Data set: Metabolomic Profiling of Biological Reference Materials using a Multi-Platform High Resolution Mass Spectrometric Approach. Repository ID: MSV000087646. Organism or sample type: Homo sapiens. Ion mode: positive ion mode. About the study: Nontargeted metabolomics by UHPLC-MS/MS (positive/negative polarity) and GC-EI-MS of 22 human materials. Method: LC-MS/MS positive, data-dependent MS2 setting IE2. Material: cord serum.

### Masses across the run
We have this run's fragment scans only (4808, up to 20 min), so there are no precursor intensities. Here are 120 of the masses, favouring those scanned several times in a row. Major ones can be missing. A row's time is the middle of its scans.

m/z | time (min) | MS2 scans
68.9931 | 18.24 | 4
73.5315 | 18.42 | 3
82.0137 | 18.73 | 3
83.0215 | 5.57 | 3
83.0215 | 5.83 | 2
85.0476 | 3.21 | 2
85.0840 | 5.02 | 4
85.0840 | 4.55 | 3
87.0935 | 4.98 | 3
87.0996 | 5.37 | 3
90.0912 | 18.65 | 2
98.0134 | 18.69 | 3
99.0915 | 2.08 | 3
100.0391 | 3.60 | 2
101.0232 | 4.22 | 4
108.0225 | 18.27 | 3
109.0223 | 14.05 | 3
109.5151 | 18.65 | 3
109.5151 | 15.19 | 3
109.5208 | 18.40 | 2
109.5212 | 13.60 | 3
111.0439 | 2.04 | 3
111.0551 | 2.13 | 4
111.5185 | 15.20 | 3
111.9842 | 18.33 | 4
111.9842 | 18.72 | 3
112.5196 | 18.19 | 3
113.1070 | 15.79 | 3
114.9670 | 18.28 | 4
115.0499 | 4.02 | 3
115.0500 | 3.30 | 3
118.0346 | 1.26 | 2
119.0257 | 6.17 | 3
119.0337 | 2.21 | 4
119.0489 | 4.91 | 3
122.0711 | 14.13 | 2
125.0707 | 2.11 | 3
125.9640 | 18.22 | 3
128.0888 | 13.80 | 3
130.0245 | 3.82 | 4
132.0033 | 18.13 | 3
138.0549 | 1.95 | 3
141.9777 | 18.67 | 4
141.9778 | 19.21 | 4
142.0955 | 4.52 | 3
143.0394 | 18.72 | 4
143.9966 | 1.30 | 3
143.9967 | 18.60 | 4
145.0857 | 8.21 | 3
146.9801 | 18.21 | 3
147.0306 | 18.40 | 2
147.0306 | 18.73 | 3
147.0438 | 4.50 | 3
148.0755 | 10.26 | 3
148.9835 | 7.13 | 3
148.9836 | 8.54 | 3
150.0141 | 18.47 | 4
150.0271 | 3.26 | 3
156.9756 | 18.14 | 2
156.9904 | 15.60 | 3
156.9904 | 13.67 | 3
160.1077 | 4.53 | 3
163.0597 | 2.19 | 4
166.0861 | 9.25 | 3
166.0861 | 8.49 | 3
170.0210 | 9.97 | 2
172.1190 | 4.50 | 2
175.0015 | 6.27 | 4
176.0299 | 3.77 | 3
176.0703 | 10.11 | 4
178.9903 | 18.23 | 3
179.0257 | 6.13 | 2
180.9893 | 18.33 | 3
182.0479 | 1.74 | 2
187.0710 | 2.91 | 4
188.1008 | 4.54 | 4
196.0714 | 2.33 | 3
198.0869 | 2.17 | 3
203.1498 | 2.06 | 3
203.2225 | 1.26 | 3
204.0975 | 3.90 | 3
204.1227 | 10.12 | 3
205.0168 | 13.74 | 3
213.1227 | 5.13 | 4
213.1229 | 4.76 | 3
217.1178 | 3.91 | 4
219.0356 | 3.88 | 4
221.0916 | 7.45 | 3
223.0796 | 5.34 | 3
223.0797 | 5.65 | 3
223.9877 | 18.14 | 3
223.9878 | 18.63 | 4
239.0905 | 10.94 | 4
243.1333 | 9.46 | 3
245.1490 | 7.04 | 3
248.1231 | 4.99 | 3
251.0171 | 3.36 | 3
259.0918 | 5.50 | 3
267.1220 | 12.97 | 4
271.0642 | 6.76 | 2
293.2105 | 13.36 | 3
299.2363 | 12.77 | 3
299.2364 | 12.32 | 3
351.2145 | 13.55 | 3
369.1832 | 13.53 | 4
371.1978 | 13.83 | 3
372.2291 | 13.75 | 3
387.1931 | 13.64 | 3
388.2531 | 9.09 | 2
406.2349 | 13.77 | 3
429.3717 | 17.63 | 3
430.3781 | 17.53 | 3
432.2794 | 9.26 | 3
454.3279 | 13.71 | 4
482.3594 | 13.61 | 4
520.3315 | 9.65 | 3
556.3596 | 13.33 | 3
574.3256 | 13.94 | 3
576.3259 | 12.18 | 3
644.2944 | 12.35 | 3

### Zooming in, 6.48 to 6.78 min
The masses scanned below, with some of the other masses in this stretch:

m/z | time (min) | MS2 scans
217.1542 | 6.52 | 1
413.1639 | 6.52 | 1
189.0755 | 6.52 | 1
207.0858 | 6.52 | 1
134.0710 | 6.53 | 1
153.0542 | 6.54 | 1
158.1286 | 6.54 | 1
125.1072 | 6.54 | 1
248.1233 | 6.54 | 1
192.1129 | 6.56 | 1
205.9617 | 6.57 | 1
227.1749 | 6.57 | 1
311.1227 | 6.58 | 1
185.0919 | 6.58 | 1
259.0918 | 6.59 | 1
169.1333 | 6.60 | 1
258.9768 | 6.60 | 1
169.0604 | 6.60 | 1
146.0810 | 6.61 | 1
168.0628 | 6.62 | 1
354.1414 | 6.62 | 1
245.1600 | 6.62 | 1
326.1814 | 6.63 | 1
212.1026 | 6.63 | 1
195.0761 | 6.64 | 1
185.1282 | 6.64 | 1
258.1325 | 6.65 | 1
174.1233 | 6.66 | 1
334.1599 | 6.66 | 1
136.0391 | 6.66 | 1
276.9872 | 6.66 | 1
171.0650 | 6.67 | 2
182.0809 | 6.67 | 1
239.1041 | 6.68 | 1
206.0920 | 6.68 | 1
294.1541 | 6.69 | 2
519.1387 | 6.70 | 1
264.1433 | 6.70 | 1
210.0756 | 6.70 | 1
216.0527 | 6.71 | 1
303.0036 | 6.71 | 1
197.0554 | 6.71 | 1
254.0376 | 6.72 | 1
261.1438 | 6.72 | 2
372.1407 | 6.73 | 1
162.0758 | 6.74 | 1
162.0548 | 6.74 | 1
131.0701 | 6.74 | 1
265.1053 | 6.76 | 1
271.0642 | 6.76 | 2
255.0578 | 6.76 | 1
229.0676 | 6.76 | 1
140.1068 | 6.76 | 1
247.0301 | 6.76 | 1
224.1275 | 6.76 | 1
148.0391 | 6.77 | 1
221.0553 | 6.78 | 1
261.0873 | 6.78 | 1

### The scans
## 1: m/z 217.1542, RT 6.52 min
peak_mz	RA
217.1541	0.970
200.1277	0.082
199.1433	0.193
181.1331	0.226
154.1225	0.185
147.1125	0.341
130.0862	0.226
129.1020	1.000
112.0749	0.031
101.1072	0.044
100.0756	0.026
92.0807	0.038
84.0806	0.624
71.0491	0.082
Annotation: [M+H]+, C10H20N2O3, CCCC(=O)NC(CCCCN)C(=O)O, Lys-C4:0 [level 2] Alternative with the same formula: C4:0 N-Acyl Lysine (CCCC(=O)NCCCCC(N)C(=O)O).
Fragment ions:
- 71.0491: C4H7O+
- 84.0806: C5H10N+
- 101.1072: C5H13N2+
- 112.0749: C6H10NO+
- 129.1020: C6H13N2O+ (C4H8O2 lost)
- 130.0862: C6H12NO2+ (C4H9NO lost)
- 147.1125: C6H15N2O2+ (C4H6O lost)
- 154.1225: C9H16NO+ (CH5NO2 lost)
- 181.1331: C10H17N2O+ (2 H2O lost)
- 199.1433: C10H19N2O2+ (H2O lost)
- 200.1277: C10H18NO3+ (NH3 lost)
- 217.1541: precursor

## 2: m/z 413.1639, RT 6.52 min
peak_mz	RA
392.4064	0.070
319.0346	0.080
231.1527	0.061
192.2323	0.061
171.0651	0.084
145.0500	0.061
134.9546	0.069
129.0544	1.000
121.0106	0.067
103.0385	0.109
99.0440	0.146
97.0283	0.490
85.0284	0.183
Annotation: Ion formula probably C16H29O12+. Confidence 0.79.
Fragment ions:
- 85.0284: C4H5O2+
- 97.0283: C5H5O2+
- 99.0440: C5H7O2+
- 103.0385: C4H7O3+
- 129.0544: C6H9O3+
- 145.0500: C6H9O4+
- 171.0651: C8H11O4+

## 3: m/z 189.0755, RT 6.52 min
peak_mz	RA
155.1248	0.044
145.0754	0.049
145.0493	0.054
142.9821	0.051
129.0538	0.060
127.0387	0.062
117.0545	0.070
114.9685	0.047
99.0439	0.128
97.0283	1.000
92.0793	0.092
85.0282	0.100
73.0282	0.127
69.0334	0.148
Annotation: C8H13O5+; most likely C8H12O5 as [M+H]+. No structure assigned. Confidence 0.83.
Fragment ions:
- 69.0334: C4H5O+
- 73.0282: C3H5O2+
- 85.0282: C4H5O2+
- 97.0283: C5H5O2+ (C3H8O3 lost)
- 99.0439: C5H7O2+ (C3H6O3 lost)
- 117.0545: C5H9O3+ (C3H4O2 lost)
- 127.0387: C6H7O3+ (C2H6O2 lost)
- 129.0538: C6H9O3+ (C2H4O2 lost)
- 145.0493: C6H9O4+ (C2H4O lost)
Structure candidates, most likely first:
- methyl 1-hydroxy-2-methoxy-4-oxocyclopentane-1-carboxylate, COC(=O)C1(O)CC(=O)CC1OC as [M+H]+, p=0.13
- 2-(2-hydroxyethoxy)-6-(hydroxymethyl)oxane-3,4,5-triol, OCCOC1OC(CO)C(O)C(O)C1O as [M+H-2H2O]+, p=0.07
- not listed, p=0.80

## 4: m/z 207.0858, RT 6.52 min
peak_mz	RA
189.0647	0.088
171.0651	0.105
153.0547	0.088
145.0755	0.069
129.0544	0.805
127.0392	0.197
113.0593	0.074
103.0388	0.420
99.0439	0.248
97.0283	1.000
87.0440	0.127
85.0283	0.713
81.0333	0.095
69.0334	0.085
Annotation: Ion formula C8H15O6+; adduct and structure open. Confidence 0.99.
Fragment ions:
- 69.0334: C4H5O+
- 81.0333: C5H5O+
- 85.0283: C4H5O2+
- 87.0440: C4H7O2+
- 97.0283: C5H5O2+
- 99.0439: C5H7O2+
- 103.0388: C4H7O3+
- 113.0593: C6H9O2+ (C2H6O4 lost)
- 127.0392: C6H7O3+
- 129.0544: C6H9O3+ (C2H6O3 lost)
- 153.0547: C8H9O3+ (3 H2O lost)
- 171.0651: C8H11O4+ (2 H2O lost)

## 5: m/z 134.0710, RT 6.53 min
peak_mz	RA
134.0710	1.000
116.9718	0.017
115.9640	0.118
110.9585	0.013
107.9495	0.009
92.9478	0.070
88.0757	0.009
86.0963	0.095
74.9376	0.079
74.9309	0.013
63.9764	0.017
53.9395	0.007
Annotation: Unassigned.

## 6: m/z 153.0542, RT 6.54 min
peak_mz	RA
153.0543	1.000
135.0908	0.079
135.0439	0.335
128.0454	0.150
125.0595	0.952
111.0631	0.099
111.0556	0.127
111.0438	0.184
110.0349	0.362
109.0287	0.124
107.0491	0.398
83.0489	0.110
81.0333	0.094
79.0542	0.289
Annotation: Ion formula C8H9O3+; adduct and structure open. Confidence 0.99.
Fragment ions:
- 79.0542: C6H7+ (C2H2O3 lost)
- 81.0333: C5H5O+ (C3H4O2 lost)
- 83.0489: C5H7O+ (C3H2O2 lost)
- 107.0491: C7H7O+ (CH2O2 lost)
- 109.0287: C6H5O2+ (C2H4O lost)
- 111.0438: C6H7O2+ (C2H2O lost)
- 125.0595: C7H9O2+ (CO lost)
- 135.0439: C8H7O2+ (H2O lost)
- 153.0543: precursor

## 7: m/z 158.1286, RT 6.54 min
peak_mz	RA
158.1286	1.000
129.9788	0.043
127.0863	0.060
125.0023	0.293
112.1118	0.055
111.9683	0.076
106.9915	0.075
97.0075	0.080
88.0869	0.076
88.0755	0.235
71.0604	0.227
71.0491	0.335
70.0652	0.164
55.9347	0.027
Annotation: Ion formula C7H16N3O+; adduct and structure open. Possibly formed in the source. Confidence 0.90.
Fragment ions:
- 70.0652: C4H8N+ (C3H8N2O lost)
- 71.0491: C4H7O+ (C3H9N3 lost)
- 71.0604: C3H7N2+ (C4H9NO lost)
- 88.0755: C4H10NO+ (C3H6N2 lost)
- 88.0869: C3H10N3+ (C4H6O lost)
- 127.0863: C6H11N2O+ (CH5N lost)
- 158.1286: precursor

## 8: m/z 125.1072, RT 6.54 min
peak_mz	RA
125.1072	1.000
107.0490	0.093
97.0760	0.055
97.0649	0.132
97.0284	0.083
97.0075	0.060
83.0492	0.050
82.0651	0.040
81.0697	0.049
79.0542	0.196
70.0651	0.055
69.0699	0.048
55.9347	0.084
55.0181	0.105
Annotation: Ion formula C7H13N2+; adduct and structure open.

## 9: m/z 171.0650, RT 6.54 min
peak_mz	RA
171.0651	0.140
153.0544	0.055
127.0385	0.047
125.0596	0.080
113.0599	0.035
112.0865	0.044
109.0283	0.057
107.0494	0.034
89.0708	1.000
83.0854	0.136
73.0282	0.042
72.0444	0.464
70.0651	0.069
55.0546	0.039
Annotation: C8H11O4+; most likely C8H10O4 as [M+H]+. No structure assigned.

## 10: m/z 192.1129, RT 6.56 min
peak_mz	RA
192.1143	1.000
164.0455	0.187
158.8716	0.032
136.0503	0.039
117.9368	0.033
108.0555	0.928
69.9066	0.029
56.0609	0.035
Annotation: C10H14N3O+; most likely C10H13N3O as [M+H]+. No structure assigned. Confidence 0.81.
Fragment ions:
- 108.0555: C5H6N3+ (C5H8O lost)
- 136.0503: C6H6N3O+ (C4H8 lost)
- 192.1143: precursor
Structure candidates for C10H13N3O [M+H]+, most likely first:
- CC1(C)CC(=O)c2c(N)ncnc2C1, p=0.12
- not listed, p=0.88

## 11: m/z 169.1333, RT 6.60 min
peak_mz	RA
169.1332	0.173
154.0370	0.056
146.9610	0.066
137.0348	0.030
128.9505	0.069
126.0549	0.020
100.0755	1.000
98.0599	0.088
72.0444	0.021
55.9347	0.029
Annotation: Ion formula C9H17N2O+; adduct and structure open. Confidence 0.99.
Fragment ions:
- 98.0599: C5H8NO+ (C4H9N lost)
- 100.0755: C5H10NO+ (C4H7N lost)
- 169.1332: precursor

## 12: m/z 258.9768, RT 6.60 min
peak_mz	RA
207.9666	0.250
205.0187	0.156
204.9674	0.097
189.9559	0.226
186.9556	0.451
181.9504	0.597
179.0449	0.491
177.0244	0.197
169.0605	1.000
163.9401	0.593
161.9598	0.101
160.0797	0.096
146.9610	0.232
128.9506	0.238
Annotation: Likely inorganic or metal-containing ion. Confidence 0.80.

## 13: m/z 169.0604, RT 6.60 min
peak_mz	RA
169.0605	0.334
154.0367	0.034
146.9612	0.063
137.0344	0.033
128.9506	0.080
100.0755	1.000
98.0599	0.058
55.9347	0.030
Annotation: Ion formula C7H9N2O3+; adduct and structure open. This scan alone may not settle the call. Some main peaks are unassigned, so the spectrum may be mixed.

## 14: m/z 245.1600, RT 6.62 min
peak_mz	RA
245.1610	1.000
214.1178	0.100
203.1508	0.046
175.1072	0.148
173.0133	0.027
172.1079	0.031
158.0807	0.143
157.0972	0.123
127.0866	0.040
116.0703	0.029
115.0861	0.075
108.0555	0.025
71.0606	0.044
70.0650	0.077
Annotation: C10H21N4O3+; most likely C10H20N4O3 as [M+H]+. No structure assigned. Confidence 0.98.
Fragment ions:
- 70.0650: C4H8N+
- 71.0606: C3H7N2+
- 108.0555: C5H6N3+
- 115.0861: C5H11N2O+
- 116.0703: C5H10NO2+
- 127.0866: C6H11N2O+
- 157.0972: C7H13N2O2+ (C3H8N2O lost)
- 158.0807: C7H12NO3+ (C3H9N3 lost)
- 172.1079: C7H14N3O2+ (C3H7NO lost)
- 175.1072: C7H15N2O3+ (C3H6N2 lost)
- 203.1508: C8H19N4O2+ (C2H2O lost)
- 214.1178: C9H16N3O3+ (CH5N lost)
- 245.1610: precursor
Structure candidates for C10H20N4O3 [M+H]+, most likely first:
- CN=C(NC)NCCCC(NC(C)=O)C(=O)O (in silico), p=0.23
- not listed, p=0.77

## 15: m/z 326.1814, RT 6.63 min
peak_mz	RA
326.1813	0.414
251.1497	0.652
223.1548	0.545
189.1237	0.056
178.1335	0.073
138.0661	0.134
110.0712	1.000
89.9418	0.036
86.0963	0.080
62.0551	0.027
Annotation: Tentatively CC(C)CC(NC(=O)C(N)Cc1cnc[nH]1)C(=O)NCC(=O)O or a related isomer (C14H23N5O4, [M+H]+). Confidence 0.52. Likely class: Polypeptides.
Fragment ions:
- 86.0963: C5H12N+
- 110.0712: C5H8N3+
- 138.0661: C6H8N3O+
- 178.1335: C10H16N3+
- 189.1237: C8H17N2O3+
- 223.1548: C11H19N4O+
- 251.1497: C12H19N4O2+ (C2H5NO2 lost)
- 326.1813: precursor
Structure candidates for C14H23N5O4 [M+H]+, most likely first:
- CC(C)CC(NC(=O)C(N)Cc1cnc[nH]1)C(=O)NCC(=O)O, p=0.18
- CCC(C)C(NC(=O)C(N)Cc1cnc[nH]1)C(=O)NCC(=O)O, p=0.05
- not listed, p=0.77

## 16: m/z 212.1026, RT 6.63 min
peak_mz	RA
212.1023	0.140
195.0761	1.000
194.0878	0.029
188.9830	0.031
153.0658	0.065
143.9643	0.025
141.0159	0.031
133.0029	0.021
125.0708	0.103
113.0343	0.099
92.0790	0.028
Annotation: C9H14N3O3+; most likely C9H13N3O3 as [M+H]+. No structure assigned. Confidence 0.91.
Fragment ions:
- 113.0343: C4H5N2O2+ (C5H9NO lost)
- 125.0708: C6H9N2O+ (C3H5NO2 lost)
- 153.0658: C7H9N2O2+ (C2H5NO lost)
- 195.0761: C9H11N2O3+ (NH3 lost)
- 212.1023: precursor
Structure candidates for C9H13N3O3 [M+H]+, most likely first:
- NC(=O)CC1NC(=O)C2CCCN2C1=O (in silico), p=0.21
- not listed, p=0.79

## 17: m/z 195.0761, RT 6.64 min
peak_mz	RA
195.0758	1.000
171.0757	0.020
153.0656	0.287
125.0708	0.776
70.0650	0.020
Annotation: Appears at about the same time as scan 16, and together they fit one molecule, C9H13N3O3, as [M+H]+ there and [M+H-NH3]+ here. That would make the ion C9H11N2O3+.
Fragment ions:
- 125.0708: C6H9N2O+ (C3H2O2 lost)
- 153.0656: C7H9N2O2+ (C2H2O lost)
- 195.0758: precursor

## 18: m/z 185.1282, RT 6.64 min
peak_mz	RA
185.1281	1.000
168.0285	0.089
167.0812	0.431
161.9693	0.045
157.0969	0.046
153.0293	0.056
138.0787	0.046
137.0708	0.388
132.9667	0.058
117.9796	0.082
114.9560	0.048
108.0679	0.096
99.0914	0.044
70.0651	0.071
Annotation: Ion formula probably C9H17N2O2+.

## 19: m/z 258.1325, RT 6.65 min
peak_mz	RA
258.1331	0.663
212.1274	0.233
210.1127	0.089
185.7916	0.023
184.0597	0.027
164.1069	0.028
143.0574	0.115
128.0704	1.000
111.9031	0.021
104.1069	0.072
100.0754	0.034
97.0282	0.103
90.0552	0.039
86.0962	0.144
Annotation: Ion formula probably C12H20NO5+. Confidence 0.66.
Fragment ions:
- 86.0962: C5H12N+
- 97.0282: C5H5O2+
- 104.1069: C5H14NO+
- 128.0704: C6H10NO2+
- 210.1127: C11H16NO3+ (CH4O2 lost)
- 212.1274: C11H18NO3+ (CH2O2 lost)
- 258.1331: precursor

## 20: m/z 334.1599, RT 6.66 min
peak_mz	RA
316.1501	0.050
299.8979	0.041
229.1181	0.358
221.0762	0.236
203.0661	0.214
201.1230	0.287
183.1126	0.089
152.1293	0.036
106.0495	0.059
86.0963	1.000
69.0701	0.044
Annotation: Ion formula probably C13H24N3O7+. This scan alone may not settle the call. Confidence 0.73.
Fragment ions:
- 69.0701: C5H9+
- 86.0963: C5H12N+
- 106.0495: C3H8NO3+
- 183.1126: C9H15N2O2+
- 201.1230: C9H17N2O3+
- 203.0661: C7H11N2O5+
- 221.0762: C7H13N2O6+
- 229.1181: C10H17N2O4+
- 316.1501: C13H22N3O6+ (H2O lost)
Structure candidates for C13H23N3O7 [M+H]+, most likely first:
- Val-Asp-Thr, CC(C)C(N)C(=O)NC(CC(=O)O)C(=O)NC(C(=O)O)C(C)O, p=0.12
- not listed, p=0.88

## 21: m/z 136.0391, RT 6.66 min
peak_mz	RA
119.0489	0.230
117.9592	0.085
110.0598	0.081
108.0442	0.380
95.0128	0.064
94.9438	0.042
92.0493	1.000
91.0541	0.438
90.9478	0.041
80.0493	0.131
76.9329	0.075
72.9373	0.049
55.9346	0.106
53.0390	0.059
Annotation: Ion formula C7H6NO2+; adduct and structure open. Confidence 0.99.
Fragment ions:
- 53.0390: C4H5+ (C3HNO2 lost)
- 80.0493: C5H6N+ (C2O2 lost)
- 92.0493: C6H6N+ (CO2 lost)
- 95.0128: C5H3O2+ (C2H3N lost)
- 108.0442: C6H6NO+ (CO lost)
Structure candidates for C7H5NO2 [M+H]+, most likely first:
- 1H-pyrano[3,2-b]pyrrol-5-one, O=c1ccc2[nH]ccc2o1, p=0.12
- 2H-pyrano[3,4-c]pyrrol-4-one, O=c1occc2c[nH]cc12, p=0.07
- O=c1ccc2c[nH]cc2o1 (in silico), p=0.06
- 1H-pyrano[4,3-b]pyrrol-4-one, O=c1occc2[nH]ccc12, p=0.05
- not listed, p=0.70

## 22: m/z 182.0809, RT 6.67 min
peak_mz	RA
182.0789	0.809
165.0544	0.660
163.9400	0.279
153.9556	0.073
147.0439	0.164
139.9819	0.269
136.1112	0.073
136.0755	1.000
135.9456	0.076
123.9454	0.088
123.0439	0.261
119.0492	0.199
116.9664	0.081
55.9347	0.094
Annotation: Losses from the precursor: NH3 to 165.0544, H2O + NH3 to 147.0439, CH2O2 to 136.0755. Tentative formulas, best first: C9H12NO3+, score 0.95. Top candidate: [M+H]+ of C9H11NO3. If C9H12NO3+: fragments: 165.0544 C9H9O3+, 147.0439 C9H7O2+, 136.0755 C8H10NO+, 123.0439 C7H7O2+, 119.0492 C8H7O+.

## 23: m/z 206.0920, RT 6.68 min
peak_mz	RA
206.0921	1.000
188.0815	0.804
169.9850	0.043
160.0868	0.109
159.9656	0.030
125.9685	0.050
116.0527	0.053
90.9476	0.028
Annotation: C10H12N3O2+; most likely C10H11N3O2 as [M+H]+. No structure assigned. Confidence 0.96.
Fragment ions:
- 160.0868: C9H10N3+ (CH2O2 lost)
- 188.0815: C10H10N3O+ (H2O lost)
- 206.0921: precursor
Structure candidates for C10H11N3O2 [M+H]+, most likely first:
- 4-(1H-imidazo[4,5-b]pyridin-2-yl)butanoic acid, O=C(O)CCCc1nc2ncccc2[nH]1, p=0.46
- not listed, p=0.54

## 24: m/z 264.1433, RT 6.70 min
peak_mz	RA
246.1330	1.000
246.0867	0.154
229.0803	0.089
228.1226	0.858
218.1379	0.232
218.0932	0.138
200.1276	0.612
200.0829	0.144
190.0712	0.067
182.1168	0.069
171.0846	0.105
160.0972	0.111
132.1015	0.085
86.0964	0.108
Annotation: C11H22NO6+; most likely C11H21NO6 as [M+H]+. No structure assigned. Confidence 0.94. Likely class: Carboxylic acids and derivatives.
Fragment ions:
- 86.0964: C5H12N+
- 132.1015: C6H14NO2+
- 160.0972: C7H14NO3+
- 182.1168: C10H16NO2+
- 190.0712: C7H12NO5+ (C4H10O lost)
- 200.1276: C10H18NO3+ (CH2O2 + H2O lost)
- 218.1379: C10H20NO4+ (CH2O2 lost)
- 228.1226: C11H18NO4+ (2 H2O lost)
- 246.1330: C11H20NO5+ (H2O lost)
Structure candidates for C11H21NO6 [M+H]+, most likely first:
- CC(C)CC(NCC(=O)C(O)C(O)CO)C(=O)O, p=0.19
- CC(C)CC(NCC1(O)OCC(O)C1O)C(=O)O (in silico), p=0.11
- CCC(C)C(NCC(=O)C(O)C(O)CO)C(=O)O, p=0.04
- not listed, p=0.66

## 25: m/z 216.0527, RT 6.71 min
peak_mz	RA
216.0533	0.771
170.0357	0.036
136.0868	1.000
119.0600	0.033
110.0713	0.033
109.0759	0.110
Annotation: Tentative formulas, best first: C8H11ClN3O2+, score 0.63; C7H11N3O3P+, score 0.22. Top candidate: [M+H]+ of C8H10ClN3O2. If C8H11ClN3O2+: assigned ions: 136.0868 C7H10N3+, 109.0759 C6H9N2+.

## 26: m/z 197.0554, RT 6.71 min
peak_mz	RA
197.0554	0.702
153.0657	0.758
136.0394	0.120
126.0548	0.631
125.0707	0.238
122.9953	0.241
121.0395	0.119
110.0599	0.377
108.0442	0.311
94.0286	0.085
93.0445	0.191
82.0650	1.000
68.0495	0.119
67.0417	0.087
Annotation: Ion formula C8H9N2O4+; adduct and structure open. Confidence 0.99.
Fragment ions:
- 68.0495: C4H6N+
- 82.0650: C5H8N+
- 93.0445: C5H5N2+
- 94.0286: C5H4NO+
- 108.0442: C6H6NO+ (C2H3NO3 lost)
- 110.0599: C6H8NO+ (C2HNO3 lost)
- 121.0395: C6H5N2O+ (C2H4O3 lost)
- 125.0707: C6H9N2O+ (C2O3 lost)
- 126.0548: C6H8NO2+ (C2HNO2 lost)
- 136.0394: C7H6NO2+ (CH3NO2 lost)
- 153.0657: C7H9N2O2+ (CO2 lost)
- 197.0554: precursor

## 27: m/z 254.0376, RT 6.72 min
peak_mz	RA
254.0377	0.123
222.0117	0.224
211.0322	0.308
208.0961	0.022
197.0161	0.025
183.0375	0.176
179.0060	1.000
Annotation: Losses from the precursor: CH4O to 222.0117, HNCO to 211.0322, C2H5NO2 to 179.0060.

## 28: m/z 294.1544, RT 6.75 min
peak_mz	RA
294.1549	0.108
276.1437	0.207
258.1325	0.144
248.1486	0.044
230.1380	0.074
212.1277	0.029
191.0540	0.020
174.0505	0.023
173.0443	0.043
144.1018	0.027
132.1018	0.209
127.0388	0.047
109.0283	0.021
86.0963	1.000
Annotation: Tentatively CC(C)CC(N)C(=O)OCC(O)C(O)C(O)C(O)C=O or a related isomer (C12H23NO7, [M+H]+). Confidence 0.56.
Fragment ions:
- 86.0963: C5H12N+
- 127.0388: C6H7O3+
- 132.1018: C6H14NO2+
- 230.1380: C11H20NO4+ (CH2O2 + H2O lost)
- 248.1486: C11H22NO5+ (CH2O2 lost)
- 258.1325: C12H20NO5+ (2 H2O lost)
- 276.1437: C12H22NO6+ (H2O lost)
- 294.1549: precursor

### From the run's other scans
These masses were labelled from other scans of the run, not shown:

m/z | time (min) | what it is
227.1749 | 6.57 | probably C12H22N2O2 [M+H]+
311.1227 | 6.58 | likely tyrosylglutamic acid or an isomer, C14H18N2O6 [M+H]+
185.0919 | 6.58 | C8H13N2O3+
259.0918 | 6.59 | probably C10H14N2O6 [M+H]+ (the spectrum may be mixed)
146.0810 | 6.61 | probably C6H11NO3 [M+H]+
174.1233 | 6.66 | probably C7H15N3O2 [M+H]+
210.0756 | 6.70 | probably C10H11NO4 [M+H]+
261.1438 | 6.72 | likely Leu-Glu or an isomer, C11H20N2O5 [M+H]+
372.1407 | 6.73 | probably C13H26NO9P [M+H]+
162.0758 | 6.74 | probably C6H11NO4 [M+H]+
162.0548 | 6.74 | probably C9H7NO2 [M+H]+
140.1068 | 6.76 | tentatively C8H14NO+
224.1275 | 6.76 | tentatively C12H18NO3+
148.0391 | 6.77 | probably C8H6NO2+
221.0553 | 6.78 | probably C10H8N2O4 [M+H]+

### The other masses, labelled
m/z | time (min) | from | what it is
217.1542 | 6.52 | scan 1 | putatively Lys-C4:0 or an isomer, C10H20N2O3 [M+H]+
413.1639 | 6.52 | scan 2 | tentatively C16H29O12+
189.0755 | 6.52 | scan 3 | probably C8H12O5 [M+H]+
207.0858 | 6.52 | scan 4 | C8H15O6+
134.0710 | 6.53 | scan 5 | unknown
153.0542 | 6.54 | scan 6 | C8H9O3+
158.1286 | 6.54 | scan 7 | probably C7H16N3O+
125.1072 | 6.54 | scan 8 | probably C7H13N2+
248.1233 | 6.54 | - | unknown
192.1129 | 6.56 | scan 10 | probably C10H13N3O [M+H]+
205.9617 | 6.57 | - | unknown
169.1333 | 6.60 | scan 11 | C9H17N2O+
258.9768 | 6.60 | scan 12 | probably an inorganic or metal-containing ion
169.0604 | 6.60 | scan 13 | probably C7H9N2O3+ (the spectrum may be mixed)
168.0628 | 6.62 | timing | probably [M+Na]+ of the molecule that gives 146.0810 (C6H11NO3)
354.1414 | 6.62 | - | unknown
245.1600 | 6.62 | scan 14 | probably C10H20N4O3 [M+H]+
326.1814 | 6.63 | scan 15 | tentatively CC(C)CC(NC(=O)C(N)Cc1cnc[nH]1)C(=O)NCC(=O)O or an isomer, C14H23N5O4 [M+H]+
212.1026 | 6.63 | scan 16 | probably C9H13N3O3 [M+H]+
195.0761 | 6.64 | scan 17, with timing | probably [M+H-NH3]+ of the molecule that gives 212.1026 (C9H13N3O3)
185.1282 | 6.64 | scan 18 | tentatively C9H17N2O2+
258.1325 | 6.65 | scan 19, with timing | probably [M+H-2H2O]+ of the molecule that gives 294.1541 (tentatively CC(C)CC(N)C(=O)OCC(O)C(O)C(O)C(O)C=O or an isomer)
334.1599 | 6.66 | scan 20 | tentatively C13H24N3O7+
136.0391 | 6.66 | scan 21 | C7H6NO2+
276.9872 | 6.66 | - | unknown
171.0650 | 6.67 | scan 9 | probably C8H10O4 [M+H]+
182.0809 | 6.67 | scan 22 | unknown
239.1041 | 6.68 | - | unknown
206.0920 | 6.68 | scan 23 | probably C10H11N3O2 [M+H]+
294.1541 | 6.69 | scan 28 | tentatively CC(C)CC(N)C(=O)OCC(O)C(O)C(O)C(O)C=O or an isomer, C12H23NO7 [M+H]+
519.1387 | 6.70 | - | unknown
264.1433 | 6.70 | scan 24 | probably C11H21NO6 [M+H]+
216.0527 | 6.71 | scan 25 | unknown
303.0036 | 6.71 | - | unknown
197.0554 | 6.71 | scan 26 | C8H9N2O4+
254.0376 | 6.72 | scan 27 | unknown
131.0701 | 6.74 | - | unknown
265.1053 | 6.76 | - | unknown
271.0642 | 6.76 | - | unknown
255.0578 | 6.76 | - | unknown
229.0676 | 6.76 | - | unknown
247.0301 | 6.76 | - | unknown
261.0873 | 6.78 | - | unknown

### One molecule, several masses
- At 6.61 min, 2 masses probably come from one molecule, C6H11NO3: 146.0810 [M+H]+ and 168.0628 [M+Na]+.
- At 6.63 min, 2 masses probably come from one molecule, C9H13N3O3: 212.1026 [M+H]+ and 195.0761 [M+H-NH3]+.
- At 6.69 min, 2 masses probably come from one molecule, tentatively CC(C)CC(N)C(=O)OCC(O)C(O)C(O)C(O)C=O or an isomer (C12H23NO7): 294.1541 [M+H]+ and 258.1325 [M+H-2H2O]+.